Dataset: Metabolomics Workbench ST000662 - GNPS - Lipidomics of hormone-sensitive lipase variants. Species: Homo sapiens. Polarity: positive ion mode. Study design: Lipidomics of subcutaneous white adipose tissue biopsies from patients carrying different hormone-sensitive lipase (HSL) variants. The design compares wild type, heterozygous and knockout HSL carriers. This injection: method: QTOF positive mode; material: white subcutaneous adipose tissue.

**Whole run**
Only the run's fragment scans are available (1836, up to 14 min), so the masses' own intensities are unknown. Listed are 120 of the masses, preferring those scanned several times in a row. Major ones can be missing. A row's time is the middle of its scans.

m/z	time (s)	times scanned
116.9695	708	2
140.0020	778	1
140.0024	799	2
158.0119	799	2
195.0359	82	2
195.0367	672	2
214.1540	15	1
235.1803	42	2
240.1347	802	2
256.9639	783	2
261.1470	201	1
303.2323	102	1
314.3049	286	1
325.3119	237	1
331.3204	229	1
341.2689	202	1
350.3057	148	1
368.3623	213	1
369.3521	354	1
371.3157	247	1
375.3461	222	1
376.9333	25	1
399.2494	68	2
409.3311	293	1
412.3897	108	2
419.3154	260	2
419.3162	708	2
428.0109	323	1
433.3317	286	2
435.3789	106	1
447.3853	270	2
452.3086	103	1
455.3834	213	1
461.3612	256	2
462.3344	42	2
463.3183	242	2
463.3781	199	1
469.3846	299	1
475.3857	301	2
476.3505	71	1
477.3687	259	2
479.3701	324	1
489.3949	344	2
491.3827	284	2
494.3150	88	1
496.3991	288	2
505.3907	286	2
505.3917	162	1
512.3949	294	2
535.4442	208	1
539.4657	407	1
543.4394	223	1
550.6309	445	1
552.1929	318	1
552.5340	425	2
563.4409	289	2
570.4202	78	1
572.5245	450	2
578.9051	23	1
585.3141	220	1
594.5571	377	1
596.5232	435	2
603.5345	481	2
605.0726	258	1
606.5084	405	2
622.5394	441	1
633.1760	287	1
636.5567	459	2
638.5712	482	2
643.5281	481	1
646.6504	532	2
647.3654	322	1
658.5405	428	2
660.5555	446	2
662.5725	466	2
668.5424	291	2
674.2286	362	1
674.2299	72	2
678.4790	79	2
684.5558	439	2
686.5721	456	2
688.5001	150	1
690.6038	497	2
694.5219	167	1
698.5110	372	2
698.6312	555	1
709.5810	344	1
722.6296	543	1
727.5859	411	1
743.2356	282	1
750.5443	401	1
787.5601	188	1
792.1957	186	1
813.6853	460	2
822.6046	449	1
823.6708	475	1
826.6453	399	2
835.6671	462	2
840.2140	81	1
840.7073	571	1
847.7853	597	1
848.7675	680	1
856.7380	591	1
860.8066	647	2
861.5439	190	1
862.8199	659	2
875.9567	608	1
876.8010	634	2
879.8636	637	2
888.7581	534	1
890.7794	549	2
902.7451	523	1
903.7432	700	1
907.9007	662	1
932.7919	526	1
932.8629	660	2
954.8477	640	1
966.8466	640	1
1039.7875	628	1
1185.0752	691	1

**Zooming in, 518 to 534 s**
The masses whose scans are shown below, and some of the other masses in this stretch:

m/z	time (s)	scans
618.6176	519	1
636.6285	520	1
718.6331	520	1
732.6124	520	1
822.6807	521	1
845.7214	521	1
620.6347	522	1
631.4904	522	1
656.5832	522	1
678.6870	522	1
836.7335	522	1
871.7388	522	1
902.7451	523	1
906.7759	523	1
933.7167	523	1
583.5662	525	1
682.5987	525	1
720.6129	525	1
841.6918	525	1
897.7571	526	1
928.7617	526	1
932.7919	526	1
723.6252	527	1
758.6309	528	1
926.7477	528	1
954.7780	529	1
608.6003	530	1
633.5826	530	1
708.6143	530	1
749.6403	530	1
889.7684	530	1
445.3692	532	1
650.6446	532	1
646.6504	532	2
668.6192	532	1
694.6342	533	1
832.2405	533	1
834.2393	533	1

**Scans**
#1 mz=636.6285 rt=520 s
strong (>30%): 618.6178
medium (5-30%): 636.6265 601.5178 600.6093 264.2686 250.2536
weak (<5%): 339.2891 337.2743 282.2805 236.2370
A weak lead: Cer 41:1;O2, C41H81NO3, [M+H]+.
Annotated peaks:
  250.2536 = C17H32N+
  264.2686 = C18H34N+
  282.2805 = C18H36NO+
  337.2743 = C21H37O3+
  339.2891 = C21H39O3+
  600.6093 = C41H78NO+
  618.6178 = C41H80NO2+
  636.6265 = precursor

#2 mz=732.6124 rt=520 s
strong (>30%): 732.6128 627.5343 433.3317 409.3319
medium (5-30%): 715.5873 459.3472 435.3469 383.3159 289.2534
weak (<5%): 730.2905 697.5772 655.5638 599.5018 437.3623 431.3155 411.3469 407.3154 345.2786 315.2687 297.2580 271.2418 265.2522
Tentative composition C45H82NO6+.
Annotated peaks:
  271.2418 = C20H31+
  289.2534 = C20H33O+
  315.2687 = C22H35O+
  383.3159 = C23H43O4+
  407.3154 = C25H43O4+
  409.3319 = C25H45O4+
  433.3317 = C27H45O4+
  435.3469 = C27H47O4+
  437.3623 = C27H49O4+
  459.3472 = C29H47O4+
  599.5018 = C39H67O4+
  627.5343 = C41H71O4+
  697.5772 = C45H77O5+
  715.5873 = C45H79O6+
  732.6128 = precursor

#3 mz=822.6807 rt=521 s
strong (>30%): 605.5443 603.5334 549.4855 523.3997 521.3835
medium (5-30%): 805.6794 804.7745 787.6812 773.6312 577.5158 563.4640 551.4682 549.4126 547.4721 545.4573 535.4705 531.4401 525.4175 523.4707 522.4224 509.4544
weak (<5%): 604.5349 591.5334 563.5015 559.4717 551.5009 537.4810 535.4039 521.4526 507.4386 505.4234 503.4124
Ion C49H92NO8+, likely [M+NH4]+ of C49H88O8; structure open.
Annotated peaks:
  503.4124 = C32H55O4+
  521.3835 = C31H53O6+
  523.3997 = C31H55O6+
  523.4707 = C33H63O4+
  525.4175 = C31H57O6+
  531.4401 = C34H59O4+
  535.4705 = C34H63O4+
  545.4573 = C35H61O4+
  547.4721 = C35H63O4+
  551.4682 = C34H63O5+
  603.5334 = C39H71O4+
  773.6312 = C48H85O7+
  805.6794 = C49H91NO7+•

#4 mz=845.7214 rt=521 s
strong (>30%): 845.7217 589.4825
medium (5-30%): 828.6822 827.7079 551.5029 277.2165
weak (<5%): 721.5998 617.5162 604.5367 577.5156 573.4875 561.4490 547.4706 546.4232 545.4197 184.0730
Tentative composition C53H97O7+.
Annotated peaks:
  277.2165 = C18H29O2+
  545.4197 = C34H57O5+
  547.4706 = C35H63O4+
  551.5029 = C35H67O4+
  589.4825 = C37H65O5+
  617.5162 = C39H69O5+
  721.5998 = C44H81O7+
  845.7217 = precursor

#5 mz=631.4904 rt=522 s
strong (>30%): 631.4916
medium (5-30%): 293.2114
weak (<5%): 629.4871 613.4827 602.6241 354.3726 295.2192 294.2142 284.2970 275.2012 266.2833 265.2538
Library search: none. Ranked ion formulas (unconfirmed): C34H67N2O8+ 0.56. The first would be C34H66N2O8 as [M+H]+. If C34H67N2O8+: fragments: 354.3726 C23H48NO+, 295.2192 C20H27N2+, 293.2114 C18H29O3+, 275.2012 C18H27O2+, 266.2833 C18H36N+, 265.2538 C18H33O+.

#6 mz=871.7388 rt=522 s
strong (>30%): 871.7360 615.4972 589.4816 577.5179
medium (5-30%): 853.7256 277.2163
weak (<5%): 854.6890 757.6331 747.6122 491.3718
Tentative composition C55H99O7+.
Annotated peaks:
  277.2163 = C18H29O2+
  577.5179 = C37H69O4+
  589.4816 = C37H65O5+
  615.4972 = C39H67O5+
  747.6122 = C46H83O7+
  853.7256 = C55H97O6+
  871.7360 = precursor

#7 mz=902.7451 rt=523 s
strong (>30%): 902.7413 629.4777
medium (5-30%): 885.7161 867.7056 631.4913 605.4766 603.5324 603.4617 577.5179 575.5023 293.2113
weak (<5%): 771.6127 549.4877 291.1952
Tentative composition C55H100NO8+.
Annotated peaks:
  293.2113 = C18H29O3+
  549.4877 = C35H65O4+
  575.5023 = C37H67O4+
  577.5179 = C37H69O4+
  603.4617 = C37H63O6+
  605.4766 = C37H65O6+
  629.4777 = C39H65O6+
  631.4913 = C39H67O6+
  771.6127 = C48H83O7+
  867.7056 = C55H95O7+
  885.7161 = C55H97O8+
  902.7413 = precursor

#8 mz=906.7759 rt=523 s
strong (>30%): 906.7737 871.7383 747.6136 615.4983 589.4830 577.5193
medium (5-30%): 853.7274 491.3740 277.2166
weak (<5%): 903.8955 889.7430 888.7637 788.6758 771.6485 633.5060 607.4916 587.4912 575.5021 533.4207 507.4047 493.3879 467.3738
Ion formula C55H104NO8+; adduct and structure open.
Annotated peaks:
  277.2166 = C18H29O2+
  467.3738 = C28H51O5+
  491.3740 = C30H51O5+
  493.3879 = C30H53O5+
  533.4207 = C33H57O5+
  577.5193 = C37H69O4+
  587.4912 = C34H67O7+
  589.4830 = C37H65O5+
  747.6136 = C46H83O7+
  788.6758 = C49H90NO6+
  853.7274 = C55H97O6+
  871.7383 = C55H99O7+
  888.7637 = C55H102NO7+
  906.7737 = precursor

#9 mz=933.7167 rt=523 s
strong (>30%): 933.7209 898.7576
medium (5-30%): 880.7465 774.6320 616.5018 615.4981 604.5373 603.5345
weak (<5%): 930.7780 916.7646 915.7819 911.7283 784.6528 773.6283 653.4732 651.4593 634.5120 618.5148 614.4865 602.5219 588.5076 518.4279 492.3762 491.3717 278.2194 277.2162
Ion formula C57H98NaO8+; adduct and structure open. Another ion of the same compound would help confirm this.
Annotated peaks:
  277.2162 = C18H29O2+
  651.4593 = C39H64NaO6+
  653.4732 = C39H66NaO6+
  933.7209 = precursor

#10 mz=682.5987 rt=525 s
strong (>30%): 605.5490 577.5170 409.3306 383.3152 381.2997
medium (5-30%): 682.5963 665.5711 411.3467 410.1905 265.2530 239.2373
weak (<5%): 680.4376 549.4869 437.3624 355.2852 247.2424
[M+NH4]+ of TG 38:1, C41H76O6 (rule-based lipid annotation).
Annotated peaks:
  239.2373 = C16H31O+
  247.2424 = C18H31+
  265.2530 = C18H33O+
  381.2997 = C23H41O4+
  383.3152 = C23H43O4+
  409.3306 = C25H45O4+
  411.3467 = C25H47O4+
  605.5490 = C39H73O4+
  665.5711 = C41H77O6+
  682.5963 = precursor

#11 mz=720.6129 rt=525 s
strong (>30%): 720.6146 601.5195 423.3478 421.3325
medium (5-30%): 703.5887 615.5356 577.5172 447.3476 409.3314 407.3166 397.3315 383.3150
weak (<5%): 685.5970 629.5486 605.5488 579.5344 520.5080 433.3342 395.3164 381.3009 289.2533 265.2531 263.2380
Tentative composition C44H82NO6+.
Annotated peaks:
  263.2380 = C18H31O+
  265.2531 = C18H33O+
  289.2533 = C20H33O+
  381.3009 = C23H41O4+
  383.3150 = C23H43O4+
  397.3315 = C24H45O4+
  407.3166 = C25H43O4+
  409.3314 = C25H45O4+
  421.3325 = C26H45O4+
  423.3478 = C26H47O4+
  433.3342 = C27H45O4+
  447.3476 = C28H47O4+
  577.5172 = C37H69O4+
  601.5195 = C39H69O4+
  605.5488 = C39H73O4+
  615.5356 = C40H71O4+
  703.5887 = C44H79O6+
  720.6146 = precursor

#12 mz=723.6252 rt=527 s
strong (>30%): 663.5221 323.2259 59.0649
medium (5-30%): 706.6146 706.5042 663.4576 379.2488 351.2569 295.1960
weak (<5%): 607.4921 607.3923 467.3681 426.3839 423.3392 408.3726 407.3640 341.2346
Ion formula C43H83N2O6+; adduct and structure open. Another ion of the same compound would help confirm this.

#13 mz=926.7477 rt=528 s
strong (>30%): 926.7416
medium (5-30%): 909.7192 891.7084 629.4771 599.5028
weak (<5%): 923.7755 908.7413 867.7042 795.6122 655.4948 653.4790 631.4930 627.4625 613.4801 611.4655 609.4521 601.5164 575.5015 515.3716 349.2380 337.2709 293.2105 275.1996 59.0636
Tentative composition C57H100NO8+.
Annotated peaks:
  293.2105 = C18H29O3+
  349.2380 = C21H33O4+
  515.3716 = C32H51O5+
  575.5015 = C37H67O4+
  599.5028 = C39H67O4+
  609.4521 = C39H61O5+
  611.4655 = C39H63O5+
  627.4625 = C39H63O6+
  629.4771 = C39H65O6+
  631.4930 = C39H67O6+
  653.4790 = C41H65O6+
  655.4948 = C41H67O6+
  795.6122 = C50H83O7+
  891.7084 = C57H95O7+
  909.7192 = C57H97O8+
  926.7416 = precursor

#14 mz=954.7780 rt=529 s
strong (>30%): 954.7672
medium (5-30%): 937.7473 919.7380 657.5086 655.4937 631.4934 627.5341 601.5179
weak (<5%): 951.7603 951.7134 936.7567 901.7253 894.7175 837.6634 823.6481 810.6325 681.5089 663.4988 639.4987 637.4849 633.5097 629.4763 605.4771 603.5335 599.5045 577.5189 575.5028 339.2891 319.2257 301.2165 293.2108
Tentative composition C59H104NO8+.
Annotated peaks:
  293.2108 = C18H29O3+
  339.2891 = C21H39O3+
  575.5028 = C37H67O4+
  577.5189 = C37H69O4+
  599.5045 = C39H67O4+
  601.5179 = C39H69O4+
  603.5335 = C39H71O4+
  605.4771 = C37H65O6+
  627.5341 = C41H71O4+
  629.4763 = C39H65O6+
  631.4934 = C39H67O6+
  633.5097 = C39H69O6+
  637.4849 = C41H65O5+
  639.4987 = C41H67O5+
  655.4937 = C41H67O6+
  657.5086 = C41H69O6+
  681.5089 = C43H69O6+
  901.7253 = C59H97O6+
  919.7380 = C59H99O7+
  937.7473 = C59H101O8+
  954.7672 = precursor

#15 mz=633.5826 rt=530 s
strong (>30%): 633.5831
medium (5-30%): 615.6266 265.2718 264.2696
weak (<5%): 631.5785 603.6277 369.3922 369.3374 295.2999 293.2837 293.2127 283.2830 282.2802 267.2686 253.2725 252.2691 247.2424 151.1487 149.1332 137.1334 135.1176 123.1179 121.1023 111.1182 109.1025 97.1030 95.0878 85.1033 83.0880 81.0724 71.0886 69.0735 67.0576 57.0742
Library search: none. No formula scored well. Fragments with one fitting formula: 149.1332 C11H17+, 135.1176 C10H15+, 123.1179 C9H15+, 121.1023 C9H13+.

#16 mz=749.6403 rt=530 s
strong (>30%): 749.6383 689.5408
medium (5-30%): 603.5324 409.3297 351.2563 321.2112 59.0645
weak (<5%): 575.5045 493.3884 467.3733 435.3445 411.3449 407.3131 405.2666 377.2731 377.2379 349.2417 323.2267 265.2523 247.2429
Ion formula C45H85N2O6+; adduct and structure open. Another ion of the same compound would help confirm this.

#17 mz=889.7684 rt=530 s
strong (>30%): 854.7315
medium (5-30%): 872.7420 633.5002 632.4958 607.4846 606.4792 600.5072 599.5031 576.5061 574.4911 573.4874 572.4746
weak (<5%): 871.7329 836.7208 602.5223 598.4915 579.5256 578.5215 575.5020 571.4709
Tentative composition C55H102NO7+. What was isolated is the M+1 isotope of that ion.

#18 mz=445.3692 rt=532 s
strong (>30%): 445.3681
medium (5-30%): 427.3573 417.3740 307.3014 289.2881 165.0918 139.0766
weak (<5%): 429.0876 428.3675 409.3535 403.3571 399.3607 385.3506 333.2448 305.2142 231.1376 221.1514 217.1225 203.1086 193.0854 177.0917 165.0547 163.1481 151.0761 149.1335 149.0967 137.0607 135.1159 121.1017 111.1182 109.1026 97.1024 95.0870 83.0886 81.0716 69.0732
Ion formula C29H49O3+; adduct and structure open.
Annotated peaks:
  121.1017 = C9H13+
  137.0607 = C8H9O2+
  139.0766 = C8H11O2+
  149.0967 = C10H13O+
  149.1335 = C11H17+
  151.0761 = C9H11O2+
  163.1481 = C12H19+
  165.0547 = C9H9O3+
  165.0918 = C10H13O2+
  177.0917 = C11H13O2+
  193.0854 = C11H13O3+
  217.1225 = C14H17O2+
  231.1376 = C15H19O2+
  289.2881 = C21H37+
  307.3014 = C21H39O+
  333.2448 = C21H33O3+
  403.3571 = C27H47O2+
  417.3740 = C28H49O2+
  427.3573 = C29H47O2+
  428.3675 = C29H48O2+•
  445.3681 = precursor

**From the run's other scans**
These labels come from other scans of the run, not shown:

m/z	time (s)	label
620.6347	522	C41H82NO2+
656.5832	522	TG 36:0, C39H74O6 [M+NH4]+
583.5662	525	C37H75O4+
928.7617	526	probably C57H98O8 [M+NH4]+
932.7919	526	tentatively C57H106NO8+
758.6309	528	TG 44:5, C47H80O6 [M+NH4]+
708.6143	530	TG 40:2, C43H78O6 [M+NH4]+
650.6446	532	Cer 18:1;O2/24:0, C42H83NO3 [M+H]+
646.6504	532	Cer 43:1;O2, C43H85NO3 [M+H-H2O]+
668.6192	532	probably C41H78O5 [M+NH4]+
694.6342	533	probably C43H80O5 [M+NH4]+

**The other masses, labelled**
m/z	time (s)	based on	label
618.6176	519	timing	probably [M+H-H2O]+ of the molecule that gives 636.6285 (tentatively Cer 41:1;O2)
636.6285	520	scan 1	tentatively Cer 41:1;O2, C41H81NO3 [M+H]+
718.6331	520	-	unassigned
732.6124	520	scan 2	tentatively C45H82NO6+
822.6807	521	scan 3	probably C49H88O8 [M+NH4]+
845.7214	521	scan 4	tentatively C53H97O7+
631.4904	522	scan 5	unassigned
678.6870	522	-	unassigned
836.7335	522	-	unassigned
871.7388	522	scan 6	tentatively C55H99O7+
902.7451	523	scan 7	tentatively C55H100NO8+
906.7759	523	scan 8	C55H104NO8+
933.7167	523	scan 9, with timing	probably [M+Na]+ of the molecule that gives 928.7617 (C57H98O8)
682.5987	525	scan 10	TG 38:1, C41H76O6 [M+NH4]+
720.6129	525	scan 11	tentatively C44H82NO6+
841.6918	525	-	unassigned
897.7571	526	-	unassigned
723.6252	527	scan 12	probably C43H83N2O6+
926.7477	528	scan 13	tentatively C57H100NO8+
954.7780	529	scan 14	tentatively C59H104NO8+
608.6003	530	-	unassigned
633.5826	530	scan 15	unassigned
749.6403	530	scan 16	probably C45H85N2O6+
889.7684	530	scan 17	perhaps an isotope peak of C55H102NO7+
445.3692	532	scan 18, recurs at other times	C29H49O3+ (perhaps background, or a peak's tail)
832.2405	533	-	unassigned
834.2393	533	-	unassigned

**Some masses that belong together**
- At 520 s, 2 masses probably come from one molecule, tentatively Cer 41:1;O2 (C41H81NO3): 636.6285 [M+H]+ and 618.6176 [M+H-H2O]+.
- At 526 s, 2 masses probably come from one molecule, C57H98O8: 928.7617 [M+NH4]+ and 933.7167 [M+Na]+.